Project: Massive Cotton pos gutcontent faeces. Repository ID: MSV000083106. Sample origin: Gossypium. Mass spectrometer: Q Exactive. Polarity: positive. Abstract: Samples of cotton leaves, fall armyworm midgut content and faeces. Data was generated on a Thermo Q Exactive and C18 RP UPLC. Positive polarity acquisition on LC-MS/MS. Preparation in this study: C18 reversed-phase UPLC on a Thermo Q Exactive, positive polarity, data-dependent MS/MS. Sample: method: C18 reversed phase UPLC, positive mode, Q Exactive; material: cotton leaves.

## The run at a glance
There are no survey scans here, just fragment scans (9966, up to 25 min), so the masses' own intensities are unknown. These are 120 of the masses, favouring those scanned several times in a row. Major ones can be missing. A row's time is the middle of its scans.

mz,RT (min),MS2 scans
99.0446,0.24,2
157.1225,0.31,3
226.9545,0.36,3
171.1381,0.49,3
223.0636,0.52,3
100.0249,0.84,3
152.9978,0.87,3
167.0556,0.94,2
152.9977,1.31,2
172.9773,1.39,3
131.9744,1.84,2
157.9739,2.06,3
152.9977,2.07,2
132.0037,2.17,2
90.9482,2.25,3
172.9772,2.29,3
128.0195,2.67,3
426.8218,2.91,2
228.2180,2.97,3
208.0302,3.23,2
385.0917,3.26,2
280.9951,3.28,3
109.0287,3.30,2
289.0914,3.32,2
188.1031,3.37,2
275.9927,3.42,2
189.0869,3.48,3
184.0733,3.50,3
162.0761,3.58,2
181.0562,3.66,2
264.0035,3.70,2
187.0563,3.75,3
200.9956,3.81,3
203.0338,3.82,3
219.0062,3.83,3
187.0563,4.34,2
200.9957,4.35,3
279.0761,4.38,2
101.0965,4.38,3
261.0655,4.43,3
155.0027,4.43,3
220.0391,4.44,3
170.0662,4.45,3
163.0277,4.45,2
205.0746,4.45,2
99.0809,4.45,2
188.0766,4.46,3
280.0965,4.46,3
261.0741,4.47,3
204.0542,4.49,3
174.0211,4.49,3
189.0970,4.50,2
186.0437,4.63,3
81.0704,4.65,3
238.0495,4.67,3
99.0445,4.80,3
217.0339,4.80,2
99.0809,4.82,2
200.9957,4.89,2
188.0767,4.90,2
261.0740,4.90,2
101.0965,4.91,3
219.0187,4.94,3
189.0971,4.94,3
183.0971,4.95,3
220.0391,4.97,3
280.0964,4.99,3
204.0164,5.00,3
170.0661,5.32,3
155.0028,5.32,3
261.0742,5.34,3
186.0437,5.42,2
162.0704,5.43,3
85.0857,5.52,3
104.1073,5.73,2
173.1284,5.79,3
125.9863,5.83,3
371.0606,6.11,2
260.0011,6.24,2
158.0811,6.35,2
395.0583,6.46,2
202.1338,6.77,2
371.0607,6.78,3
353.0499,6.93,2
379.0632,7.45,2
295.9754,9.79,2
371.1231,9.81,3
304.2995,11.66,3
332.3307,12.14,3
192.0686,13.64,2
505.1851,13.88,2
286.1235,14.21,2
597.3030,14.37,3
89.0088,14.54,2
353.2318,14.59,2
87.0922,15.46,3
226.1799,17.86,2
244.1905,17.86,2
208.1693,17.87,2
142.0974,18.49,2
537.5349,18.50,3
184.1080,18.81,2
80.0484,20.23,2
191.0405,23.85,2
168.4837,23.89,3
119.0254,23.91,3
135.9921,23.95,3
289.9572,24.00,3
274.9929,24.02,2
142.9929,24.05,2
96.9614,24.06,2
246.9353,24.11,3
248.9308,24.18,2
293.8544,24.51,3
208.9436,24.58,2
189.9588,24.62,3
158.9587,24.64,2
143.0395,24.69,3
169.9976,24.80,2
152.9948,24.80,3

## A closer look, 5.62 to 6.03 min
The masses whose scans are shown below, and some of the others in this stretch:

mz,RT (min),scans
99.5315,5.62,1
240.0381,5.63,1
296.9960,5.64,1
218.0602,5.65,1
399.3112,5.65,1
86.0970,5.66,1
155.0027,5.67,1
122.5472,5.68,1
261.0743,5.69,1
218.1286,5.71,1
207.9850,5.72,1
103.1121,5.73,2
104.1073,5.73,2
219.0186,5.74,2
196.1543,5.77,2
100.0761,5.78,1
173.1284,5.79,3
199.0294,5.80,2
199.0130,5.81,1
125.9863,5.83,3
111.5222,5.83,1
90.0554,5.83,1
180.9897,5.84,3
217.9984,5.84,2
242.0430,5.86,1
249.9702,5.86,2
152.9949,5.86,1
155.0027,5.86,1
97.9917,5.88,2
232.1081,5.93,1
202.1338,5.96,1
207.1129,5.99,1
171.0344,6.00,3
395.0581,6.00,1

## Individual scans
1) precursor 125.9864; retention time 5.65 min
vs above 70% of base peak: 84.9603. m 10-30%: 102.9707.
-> Likely calcium adduct ion: CaC3H4NO2+.

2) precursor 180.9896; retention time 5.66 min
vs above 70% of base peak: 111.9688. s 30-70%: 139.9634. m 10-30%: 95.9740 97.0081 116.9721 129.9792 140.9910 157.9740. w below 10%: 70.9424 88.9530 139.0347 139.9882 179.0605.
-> Likely inorganic or metal-containing ion.

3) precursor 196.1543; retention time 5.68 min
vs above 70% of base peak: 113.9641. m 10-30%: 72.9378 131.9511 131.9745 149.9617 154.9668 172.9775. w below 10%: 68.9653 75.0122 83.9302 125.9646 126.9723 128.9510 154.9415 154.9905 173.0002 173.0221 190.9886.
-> Likely inorganic or metal-containing ion.

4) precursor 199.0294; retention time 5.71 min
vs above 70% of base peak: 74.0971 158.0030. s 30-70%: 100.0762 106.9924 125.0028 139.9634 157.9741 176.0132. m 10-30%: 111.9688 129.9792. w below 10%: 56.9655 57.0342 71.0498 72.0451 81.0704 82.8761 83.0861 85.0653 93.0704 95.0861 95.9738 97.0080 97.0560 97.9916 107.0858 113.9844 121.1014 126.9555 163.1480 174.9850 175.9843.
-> Fragments with one fitting formula: 71.0498 C4H7O+. No formula scored well. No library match.

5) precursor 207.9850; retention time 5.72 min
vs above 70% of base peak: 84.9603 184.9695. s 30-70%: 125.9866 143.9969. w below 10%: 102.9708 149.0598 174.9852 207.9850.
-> Likely inorganic or metal-containing ion.

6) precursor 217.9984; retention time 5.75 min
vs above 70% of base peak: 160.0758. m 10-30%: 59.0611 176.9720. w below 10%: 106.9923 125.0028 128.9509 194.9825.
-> Likely inorganic or metal-containing ion. This scan alone may not settle the call.

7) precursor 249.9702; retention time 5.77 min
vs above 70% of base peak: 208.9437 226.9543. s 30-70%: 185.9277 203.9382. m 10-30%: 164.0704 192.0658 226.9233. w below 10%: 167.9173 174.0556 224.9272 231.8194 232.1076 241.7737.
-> Likely inorganic or metal-containing ion.

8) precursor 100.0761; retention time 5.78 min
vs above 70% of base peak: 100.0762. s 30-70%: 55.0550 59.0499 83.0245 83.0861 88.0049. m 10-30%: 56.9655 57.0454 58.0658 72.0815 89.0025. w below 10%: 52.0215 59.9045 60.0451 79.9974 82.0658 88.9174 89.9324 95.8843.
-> Best ion formula, uncertain: C5H10NO+. Possibly formed in the source.

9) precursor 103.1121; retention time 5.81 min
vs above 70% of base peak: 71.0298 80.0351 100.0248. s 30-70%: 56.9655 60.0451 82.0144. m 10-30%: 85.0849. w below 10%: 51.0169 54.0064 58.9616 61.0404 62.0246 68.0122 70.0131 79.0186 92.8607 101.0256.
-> No formula scored well. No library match.

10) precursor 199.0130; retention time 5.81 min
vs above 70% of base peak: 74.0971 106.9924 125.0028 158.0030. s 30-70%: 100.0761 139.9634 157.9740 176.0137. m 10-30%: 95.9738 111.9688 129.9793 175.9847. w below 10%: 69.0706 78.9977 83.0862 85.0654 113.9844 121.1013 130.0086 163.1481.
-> Likely calcium adduct ion: CaC4H10NO4Na+.

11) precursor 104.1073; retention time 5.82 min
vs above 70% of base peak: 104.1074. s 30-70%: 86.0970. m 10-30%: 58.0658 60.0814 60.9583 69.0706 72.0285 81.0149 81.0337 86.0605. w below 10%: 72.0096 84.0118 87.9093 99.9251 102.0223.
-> Best ion formula, uncertain: C5H14NO+.
Peak assignments:
58.0658: C3H8N+ loss of C2H6O
60.0814: C3H10N+ loss of C2H4O
69.0706: C5H9+ loss of H2O + NH3
86.0970: C5H12N+ loss of H2O
104.1074: precursor

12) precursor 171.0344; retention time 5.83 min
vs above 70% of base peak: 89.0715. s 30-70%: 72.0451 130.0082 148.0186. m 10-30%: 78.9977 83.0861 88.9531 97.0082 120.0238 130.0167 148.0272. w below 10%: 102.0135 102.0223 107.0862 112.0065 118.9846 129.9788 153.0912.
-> No formula scored well. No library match.

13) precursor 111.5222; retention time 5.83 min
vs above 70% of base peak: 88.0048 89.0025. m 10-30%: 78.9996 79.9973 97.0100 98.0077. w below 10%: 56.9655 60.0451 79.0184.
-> No formula scored well. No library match.

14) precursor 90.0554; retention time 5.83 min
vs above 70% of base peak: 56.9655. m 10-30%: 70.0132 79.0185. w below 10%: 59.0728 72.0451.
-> Best ion formula, uncertain: C3H8NO2+. Much of the strong signal is not assigned to this ion.

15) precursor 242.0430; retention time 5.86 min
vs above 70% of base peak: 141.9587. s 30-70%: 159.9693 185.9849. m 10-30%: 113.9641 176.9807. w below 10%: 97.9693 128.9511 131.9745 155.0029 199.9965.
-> Likely inorganic or metal-containing ion.

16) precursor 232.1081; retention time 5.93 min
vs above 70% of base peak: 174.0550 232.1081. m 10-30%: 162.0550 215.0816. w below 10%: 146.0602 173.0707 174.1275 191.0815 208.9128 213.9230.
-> The ion is C12H14N3O2+.
Peak assignments:
146.0602: C9H8NO+ loss of C3H6N2O
162.0550: C9H8NO2+ loss of C3H6N2
173.0707: C10H9N2O+ loss of C2H5NO
174.0550: C10H8NO2+ loss of C2H6N2
191.0815: C10H11N2O2+ loss of C2H3N
215.0816: C12H11N2O2+ loss of NH3
232.1081: precursor

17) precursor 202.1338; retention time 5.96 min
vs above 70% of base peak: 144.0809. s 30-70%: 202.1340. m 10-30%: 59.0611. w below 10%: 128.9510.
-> Best ion formula, uncertain: C12H16N3+. This ion alone may not settle the call.
Peak assignments:
59.0611: C2H7N2+ loss of C10H9N
144.0809: C10H10N+ loss of C2H6N2
202.1340: precursor

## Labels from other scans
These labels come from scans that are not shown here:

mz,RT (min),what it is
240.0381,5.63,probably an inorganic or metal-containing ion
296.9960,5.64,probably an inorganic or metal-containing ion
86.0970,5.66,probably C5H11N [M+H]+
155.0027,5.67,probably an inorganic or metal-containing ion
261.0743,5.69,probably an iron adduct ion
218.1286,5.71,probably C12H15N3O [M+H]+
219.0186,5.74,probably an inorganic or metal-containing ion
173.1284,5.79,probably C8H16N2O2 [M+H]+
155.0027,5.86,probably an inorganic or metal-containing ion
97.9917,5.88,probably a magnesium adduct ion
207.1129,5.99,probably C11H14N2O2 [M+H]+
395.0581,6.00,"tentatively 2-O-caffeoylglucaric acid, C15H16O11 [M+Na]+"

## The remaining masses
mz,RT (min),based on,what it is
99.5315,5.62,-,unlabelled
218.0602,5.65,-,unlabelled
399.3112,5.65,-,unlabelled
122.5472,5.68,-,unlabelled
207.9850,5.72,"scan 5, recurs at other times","probably an inorganic or metal-containing ion (perhaps background, or a peak's tail)"
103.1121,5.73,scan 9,unlabelled
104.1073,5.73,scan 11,tentatively C5H14NO+
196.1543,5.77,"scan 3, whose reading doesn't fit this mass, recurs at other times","unlabelled (perhaps background, or a peak's tail)"
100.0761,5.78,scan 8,tentatively C5H10NO+
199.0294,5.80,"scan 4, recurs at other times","unlabelled (perhaps background, or a peak's tail)"
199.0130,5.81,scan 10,probably a calcium adduct ion
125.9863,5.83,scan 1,probably a calcium adduct ion
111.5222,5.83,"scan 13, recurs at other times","unlabelled (perhaps background, or a peak's tail)"
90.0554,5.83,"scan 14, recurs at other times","tentatively C3H8NO2+ (the spectrum may be mixed) (perhaps background, or a peak's tail)"
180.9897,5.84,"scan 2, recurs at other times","probably an inorganic or metal-containing ion (perhaps background, or a peak's tail)"
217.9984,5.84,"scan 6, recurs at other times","probably an inorganic or metal-containing ion (perhaps background, or a peak's tail)"
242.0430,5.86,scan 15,probably an inorganic or metal-containing ion
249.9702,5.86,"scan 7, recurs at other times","probably an inorganic or metal-containing ion (perhaps background, or a peak's tail)"
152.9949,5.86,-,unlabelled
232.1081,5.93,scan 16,C12H14N3O2+
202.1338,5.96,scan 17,tentatively C12H16N3+
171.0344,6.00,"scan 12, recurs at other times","unlabelled (perhaps background, or a peak's tail)"